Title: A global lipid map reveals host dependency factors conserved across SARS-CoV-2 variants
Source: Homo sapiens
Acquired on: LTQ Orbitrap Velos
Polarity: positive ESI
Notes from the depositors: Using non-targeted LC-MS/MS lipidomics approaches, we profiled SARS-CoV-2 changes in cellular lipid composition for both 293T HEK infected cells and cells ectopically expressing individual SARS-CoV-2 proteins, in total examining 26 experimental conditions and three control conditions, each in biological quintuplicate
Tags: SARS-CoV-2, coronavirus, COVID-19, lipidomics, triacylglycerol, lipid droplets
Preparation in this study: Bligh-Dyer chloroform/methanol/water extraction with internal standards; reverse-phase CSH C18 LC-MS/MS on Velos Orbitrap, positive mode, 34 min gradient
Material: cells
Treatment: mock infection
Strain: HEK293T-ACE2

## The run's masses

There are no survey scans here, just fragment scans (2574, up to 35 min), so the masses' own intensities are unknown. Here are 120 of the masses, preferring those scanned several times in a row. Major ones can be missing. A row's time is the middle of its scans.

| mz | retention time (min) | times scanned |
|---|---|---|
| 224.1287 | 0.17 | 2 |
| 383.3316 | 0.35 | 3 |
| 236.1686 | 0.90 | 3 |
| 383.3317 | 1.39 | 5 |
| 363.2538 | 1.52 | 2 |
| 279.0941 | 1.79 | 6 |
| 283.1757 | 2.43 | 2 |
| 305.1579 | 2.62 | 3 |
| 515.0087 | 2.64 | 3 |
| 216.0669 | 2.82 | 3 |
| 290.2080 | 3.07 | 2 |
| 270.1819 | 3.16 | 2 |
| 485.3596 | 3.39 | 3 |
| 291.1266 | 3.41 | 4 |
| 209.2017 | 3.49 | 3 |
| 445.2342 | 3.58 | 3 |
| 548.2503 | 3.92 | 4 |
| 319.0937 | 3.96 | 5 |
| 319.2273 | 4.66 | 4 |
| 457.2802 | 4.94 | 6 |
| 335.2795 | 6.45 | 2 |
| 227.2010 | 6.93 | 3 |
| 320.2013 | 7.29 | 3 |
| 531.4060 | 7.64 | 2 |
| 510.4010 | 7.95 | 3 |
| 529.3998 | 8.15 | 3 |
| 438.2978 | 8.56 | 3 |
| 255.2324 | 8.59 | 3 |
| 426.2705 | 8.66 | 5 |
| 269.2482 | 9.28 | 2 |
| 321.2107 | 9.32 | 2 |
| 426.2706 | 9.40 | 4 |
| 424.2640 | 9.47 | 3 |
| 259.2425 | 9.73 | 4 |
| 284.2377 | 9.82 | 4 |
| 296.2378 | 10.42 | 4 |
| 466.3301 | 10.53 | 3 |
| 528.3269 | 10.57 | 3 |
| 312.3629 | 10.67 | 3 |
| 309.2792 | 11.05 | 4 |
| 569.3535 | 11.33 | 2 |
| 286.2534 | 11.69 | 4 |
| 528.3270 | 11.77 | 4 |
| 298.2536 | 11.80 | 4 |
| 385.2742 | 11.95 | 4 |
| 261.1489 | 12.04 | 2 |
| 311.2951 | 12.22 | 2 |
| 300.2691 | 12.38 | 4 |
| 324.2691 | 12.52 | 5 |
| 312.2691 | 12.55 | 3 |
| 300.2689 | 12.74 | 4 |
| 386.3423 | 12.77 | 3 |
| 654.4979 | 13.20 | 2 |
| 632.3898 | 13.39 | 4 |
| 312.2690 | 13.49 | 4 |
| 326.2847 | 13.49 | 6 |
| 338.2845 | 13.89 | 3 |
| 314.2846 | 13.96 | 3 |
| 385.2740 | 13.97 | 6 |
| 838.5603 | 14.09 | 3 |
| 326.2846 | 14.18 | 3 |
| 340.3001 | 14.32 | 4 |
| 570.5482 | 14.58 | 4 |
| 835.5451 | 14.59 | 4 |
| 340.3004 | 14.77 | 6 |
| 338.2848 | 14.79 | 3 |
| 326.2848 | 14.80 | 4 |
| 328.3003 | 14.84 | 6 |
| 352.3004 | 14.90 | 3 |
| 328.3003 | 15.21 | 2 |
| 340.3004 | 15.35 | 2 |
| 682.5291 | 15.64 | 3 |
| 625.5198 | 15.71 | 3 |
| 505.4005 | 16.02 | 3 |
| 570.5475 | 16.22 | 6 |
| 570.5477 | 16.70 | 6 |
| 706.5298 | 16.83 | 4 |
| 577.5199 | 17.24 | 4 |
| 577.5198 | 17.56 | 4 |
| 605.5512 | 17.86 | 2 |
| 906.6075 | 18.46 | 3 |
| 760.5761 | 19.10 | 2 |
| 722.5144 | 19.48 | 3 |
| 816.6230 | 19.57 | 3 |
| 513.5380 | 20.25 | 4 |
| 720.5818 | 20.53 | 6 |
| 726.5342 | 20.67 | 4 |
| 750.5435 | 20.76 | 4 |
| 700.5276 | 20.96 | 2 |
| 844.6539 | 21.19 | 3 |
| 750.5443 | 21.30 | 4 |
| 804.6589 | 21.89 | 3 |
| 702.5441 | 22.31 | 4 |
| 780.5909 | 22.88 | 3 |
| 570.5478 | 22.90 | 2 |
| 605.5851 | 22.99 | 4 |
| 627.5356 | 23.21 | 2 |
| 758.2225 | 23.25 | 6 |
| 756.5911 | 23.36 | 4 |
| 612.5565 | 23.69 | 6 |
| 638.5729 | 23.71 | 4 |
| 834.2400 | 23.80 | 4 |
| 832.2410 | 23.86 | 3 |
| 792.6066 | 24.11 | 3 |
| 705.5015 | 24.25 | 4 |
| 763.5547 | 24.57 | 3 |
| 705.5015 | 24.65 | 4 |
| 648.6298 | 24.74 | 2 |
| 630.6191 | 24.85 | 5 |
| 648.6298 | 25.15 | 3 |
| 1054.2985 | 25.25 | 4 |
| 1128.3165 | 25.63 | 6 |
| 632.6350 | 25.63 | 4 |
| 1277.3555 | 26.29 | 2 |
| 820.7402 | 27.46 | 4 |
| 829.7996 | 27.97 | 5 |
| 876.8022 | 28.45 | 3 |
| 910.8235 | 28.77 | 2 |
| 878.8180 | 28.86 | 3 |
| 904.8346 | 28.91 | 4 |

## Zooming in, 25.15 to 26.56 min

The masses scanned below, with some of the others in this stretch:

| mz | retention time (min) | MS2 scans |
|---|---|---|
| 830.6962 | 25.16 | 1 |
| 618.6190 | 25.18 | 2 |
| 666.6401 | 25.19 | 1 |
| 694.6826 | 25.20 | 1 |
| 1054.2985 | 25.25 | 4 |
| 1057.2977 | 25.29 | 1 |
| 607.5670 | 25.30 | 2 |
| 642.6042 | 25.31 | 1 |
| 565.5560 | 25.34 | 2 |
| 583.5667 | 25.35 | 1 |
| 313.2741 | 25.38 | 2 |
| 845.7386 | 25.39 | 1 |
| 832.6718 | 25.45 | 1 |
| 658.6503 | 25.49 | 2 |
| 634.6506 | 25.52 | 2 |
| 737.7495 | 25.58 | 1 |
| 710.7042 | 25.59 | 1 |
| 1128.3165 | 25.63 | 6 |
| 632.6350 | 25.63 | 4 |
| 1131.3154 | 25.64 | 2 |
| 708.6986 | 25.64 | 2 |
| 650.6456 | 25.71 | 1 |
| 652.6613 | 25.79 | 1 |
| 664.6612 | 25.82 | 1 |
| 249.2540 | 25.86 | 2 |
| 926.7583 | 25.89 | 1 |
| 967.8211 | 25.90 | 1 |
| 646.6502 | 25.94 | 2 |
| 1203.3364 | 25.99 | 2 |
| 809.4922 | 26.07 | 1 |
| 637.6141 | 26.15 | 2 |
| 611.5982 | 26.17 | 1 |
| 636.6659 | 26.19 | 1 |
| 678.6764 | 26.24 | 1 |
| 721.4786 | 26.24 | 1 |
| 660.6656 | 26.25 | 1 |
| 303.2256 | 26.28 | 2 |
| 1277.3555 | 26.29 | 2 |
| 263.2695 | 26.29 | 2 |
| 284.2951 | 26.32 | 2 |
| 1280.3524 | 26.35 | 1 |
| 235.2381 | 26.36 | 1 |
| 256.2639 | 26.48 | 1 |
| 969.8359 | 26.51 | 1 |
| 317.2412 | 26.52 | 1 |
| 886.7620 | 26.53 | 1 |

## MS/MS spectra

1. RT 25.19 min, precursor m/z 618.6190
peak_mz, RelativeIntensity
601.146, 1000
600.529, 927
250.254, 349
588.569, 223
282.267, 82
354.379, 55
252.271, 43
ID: Ion formula probably C41H80NO2+. Much of the strong signal is not assigned to this ion.

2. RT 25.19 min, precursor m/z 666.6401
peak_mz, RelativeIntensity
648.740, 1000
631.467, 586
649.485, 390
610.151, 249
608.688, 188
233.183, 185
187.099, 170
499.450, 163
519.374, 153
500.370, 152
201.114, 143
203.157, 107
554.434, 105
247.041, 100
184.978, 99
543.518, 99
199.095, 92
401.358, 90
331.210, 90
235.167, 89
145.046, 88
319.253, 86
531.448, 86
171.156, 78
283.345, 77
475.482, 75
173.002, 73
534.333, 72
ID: Ion formula probably C42H84NO4+. Much of the strong signal is not assigned to this ion.

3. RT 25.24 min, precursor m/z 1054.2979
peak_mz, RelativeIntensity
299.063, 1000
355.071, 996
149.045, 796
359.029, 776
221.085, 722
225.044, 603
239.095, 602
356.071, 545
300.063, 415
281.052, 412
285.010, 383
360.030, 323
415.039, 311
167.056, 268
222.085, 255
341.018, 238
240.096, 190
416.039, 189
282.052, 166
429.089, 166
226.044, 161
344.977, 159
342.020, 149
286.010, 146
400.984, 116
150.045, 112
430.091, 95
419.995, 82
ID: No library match. No formula scored well. Low-mass fragments fit 149.045 C5H9O5+.

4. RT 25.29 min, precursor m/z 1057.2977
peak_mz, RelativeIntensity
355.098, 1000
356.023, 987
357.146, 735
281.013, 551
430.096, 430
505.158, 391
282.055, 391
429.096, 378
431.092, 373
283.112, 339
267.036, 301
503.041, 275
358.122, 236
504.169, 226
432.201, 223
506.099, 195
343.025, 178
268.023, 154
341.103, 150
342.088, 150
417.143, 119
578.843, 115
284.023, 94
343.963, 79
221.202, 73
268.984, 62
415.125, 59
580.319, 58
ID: Likely siloxane background ion. A better scan would help confirm this. Estimated probability 0.93.

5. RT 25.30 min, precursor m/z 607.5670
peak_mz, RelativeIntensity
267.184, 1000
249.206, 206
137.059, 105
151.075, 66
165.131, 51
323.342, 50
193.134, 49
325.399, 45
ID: Composition C39H75O4+; not identified further. A better scan would help confirm this. Much of the strong signal is not assigned to this ion.

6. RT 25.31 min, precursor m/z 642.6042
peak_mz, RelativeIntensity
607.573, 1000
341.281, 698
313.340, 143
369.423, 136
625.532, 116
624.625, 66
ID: Ion formula probably C39H80NO5+.

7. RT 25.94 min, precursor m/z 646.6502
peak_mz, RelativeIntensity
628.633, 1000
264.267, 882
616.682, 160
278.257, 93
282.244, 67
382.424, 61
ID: Composition C43H84NO2+; not identified further. A better scan would help confirm this.

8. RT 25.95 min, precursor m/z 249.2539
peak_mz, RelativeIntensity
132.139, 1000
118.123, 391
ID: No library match. No formula scored well. Low-mass fragments fit 132.139 C7H18NO+, 118.123 C6H16NO+.

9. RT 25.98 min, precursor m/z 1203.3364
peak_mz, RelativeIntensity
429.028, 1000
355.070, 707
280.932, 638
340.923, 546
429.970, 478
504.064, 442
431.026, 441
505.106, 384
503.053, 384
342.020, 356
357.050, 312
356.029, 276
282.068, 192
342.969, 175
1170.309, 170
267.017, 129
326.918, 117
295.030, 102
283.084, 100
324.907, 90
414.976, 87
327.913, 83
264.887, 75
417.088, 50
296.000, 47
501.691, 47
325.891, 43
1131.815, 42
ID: Likely siloxane background ion. A better scan would help confirm this. Estimated probability 0.93.

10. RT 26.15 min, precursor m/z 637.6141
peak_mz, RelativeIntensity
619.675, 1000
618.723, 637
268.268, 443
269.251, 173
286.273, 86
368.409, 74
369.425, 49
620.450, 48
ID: Ion formula probably C41H81O4+. Much of the strong signal is not assigned to this ion.

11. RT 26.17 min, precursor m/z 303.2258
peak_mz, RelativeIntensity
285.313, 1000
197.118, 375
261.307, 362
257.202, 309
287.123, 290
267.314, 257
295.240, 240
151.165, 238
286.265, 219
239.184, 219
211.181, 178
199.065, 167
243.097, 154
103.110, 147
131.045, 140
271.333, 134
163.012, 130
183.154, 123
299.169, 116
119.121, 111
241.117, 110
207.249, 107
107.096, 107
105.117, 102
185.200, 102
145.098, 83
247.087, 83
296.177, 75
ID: Ion formula probably C13H32N2NaO4+. Another ion of the same compound would help confirm this. Much of the strong signal is not assigned to this ion.

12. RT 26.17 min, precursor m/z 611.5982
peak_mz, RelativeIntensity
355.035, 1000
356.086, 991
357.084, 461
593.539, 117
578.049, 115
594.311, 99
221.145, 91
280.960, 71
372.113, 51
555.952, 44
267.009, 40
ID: Ion formula probably C39H79O4+. A better scan would help confirm this. Much of the strong signal is not assigned to this ion.

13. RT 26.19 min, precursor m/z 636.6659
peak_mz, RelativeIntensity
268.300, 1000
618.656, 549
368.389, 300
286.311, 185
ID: Tentatively N-[(2S,3R)-3-hydroxyoctadecan-2-yl]tetracosanamide, CCCCCCCCCCCCCCCCCCCCCCCC(=O)NC(C)C(O)CCCCCCCCCCCCCCC or a related isomer (C42H85NO2, [M+H]+). Estimated probability 0.53.
Peak formulas, by exact mass:
- 618.656: C42H84NO+ loss of H2O
- 368.389: C24H50NO+
- 286.311: C18H40NO+
- 268.300: C18H38N+

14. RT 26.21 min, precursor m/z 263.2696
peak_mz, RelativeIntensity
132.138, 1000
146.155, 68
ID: Ion formula probably C14H35N2O2+. A better scan would help confirm this. Estimated probability 0.69.
Peak formulas, by exact mass:
- 146.155: C8H20NO+ loss of C6H15NO
- 132.138: C7H18NO+ loss of C7H17NO

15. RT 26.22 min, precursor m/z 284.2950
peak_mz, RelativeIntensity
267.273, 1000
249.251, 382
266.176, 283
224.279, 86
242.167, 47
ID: Ion formula probably C18H38NO+. Much of the strong signal is not assigned to this ion.

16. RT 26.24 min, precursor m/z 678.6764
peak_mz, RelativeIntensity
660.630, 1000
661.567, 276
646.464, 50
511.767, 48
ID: Ion formula probably C44H88NO3+. A better scan would help confirm this. Much of the strong signal is not assigned to this ion.

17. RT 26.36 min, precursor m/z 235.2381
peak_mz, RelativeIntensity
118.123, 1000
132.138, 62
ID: Composition C12H31N2O2+; not identified further. A better scan would help confirm this. Estimated probability 0.95.
Peak formulas, by exact mass:
- 132.138: C7H18NO+ loss of C5H13NO
- 118.123: C6H16NO+ loss of C6H15NO

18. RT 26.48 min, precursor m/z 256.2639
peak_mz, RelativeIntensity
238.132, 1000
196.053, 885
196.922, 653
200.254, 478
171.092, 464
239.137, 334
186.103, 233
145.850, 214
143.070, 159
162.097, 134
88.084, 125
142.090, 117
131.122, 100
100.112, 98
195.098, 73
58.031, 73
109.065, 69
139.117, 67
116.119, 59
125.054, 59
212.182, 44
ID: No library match. No formula scored well. Low-mass fragments fit 100.112 C6H14N+.

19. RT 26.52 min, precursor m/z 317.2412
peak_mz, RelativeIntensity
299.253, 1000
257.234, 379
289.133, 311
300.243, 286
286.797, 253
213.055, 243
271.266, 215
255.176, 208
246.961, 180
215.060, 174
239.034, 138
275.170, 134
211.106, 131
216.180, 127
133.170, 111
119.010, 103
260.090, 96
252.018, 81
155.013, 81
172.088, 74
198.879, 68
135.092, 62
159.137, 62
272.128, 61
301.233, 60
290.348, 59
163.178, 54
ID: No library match. No formula scored well.

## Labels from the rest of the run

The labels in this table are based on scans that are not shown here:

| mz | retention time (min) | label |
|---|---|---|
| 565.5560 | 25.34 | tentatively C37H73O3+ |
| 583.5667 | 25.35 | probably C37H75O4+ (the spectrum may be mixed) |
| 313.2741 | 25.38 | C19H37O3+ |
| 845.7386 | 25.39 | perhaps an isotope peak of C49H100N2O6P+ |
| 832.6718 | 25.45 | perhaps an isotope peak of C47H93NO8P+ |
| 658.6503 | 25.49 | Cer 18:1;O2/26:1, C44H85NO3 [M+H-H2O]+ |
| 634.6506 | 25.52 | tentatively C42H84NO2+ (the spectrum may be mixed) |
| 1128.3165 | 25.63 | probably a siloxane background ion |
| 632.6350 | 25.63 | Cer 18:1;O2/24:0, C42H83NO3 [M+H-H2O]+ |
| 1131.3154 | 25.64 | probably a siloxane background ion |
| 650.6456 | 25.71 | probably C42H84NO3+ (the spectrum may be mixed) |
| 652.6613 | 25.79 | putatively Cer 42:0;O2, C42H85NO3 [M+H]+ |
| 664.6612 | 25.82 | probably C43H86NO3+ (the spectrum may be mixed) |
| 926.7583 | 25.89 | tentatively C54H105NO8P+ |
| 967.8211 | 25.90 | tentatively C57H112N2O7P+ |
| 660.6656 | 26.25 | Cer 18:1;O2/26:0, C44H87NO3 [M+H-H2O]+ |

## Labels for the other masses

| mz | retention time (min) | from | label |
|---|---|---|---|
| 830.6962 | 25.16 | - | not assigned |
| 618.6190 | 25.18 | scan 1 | tentatively C41H80NO2+ (the spectrum may be mixed) |
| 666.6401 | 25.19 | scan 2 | tentatively C42H84NO4+ (the spectrum may be mixed) |
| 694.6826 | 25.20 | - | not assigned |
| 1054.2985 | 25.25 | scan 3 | not assigned |
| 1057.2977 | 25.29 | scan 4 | probably a siloxane background ion |
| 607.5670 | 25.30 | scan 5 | probably C39H75O4+ (the spectrum may be mixed) |
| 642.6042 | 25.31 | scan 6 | tentatively C39H80NO5+ |
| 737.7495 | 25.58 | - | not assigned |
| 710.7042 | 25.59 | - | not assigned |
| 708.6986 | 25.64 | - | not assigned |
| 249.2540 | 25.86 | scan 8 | not assigned |
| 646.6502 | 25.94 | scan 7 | probably C43H84NO2+ |
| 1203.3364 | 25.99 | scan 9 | probably a siloxane background ion |
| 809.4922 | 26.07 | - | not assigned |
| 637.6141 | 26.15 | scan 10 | tentatively C41H81O4+ (the spectrum may be mixed) |
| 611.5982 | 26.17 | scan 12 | tentatively C39H79O4+ (the spectrum may be mixed) |
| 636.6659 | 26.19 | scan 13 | tentatively N-[(2S,3R)-3-hydroxyoctadecan-2-yl]tetracosanamide or an isomer, C42H85NO2 [M+H]+ |
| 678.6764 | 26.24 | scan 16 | tentatively C44H88NO3+ (the spectrum may be mixed) |
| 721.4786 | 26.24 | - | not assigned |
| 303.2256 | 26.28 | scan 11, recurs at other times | tentatively C13H32N2NaO4+ (the spectrum may be mixed) (perhaps background, or a peak's tail) |
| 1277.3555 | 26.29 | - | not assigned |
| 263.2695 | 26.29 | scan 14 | tentatively C14H35N2O2+ |
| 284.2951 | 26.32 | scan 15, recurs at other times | tentatively C18H38NO+ (the spectrum may be mixed) (perhaps background, or a peak's tail) |
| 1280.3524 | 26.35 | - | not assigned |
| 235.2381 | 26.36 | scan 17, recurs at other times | probably C12H31N2O2+ (perhaps background, or a peak's tail) |
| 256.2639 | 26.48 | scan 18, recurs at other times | not assigned (perhaps background, or a peak's tail) |
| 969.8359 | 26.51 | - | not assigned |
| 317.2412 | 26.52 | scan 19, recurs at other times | not assigned (perhaps background, or a peak's tail) |
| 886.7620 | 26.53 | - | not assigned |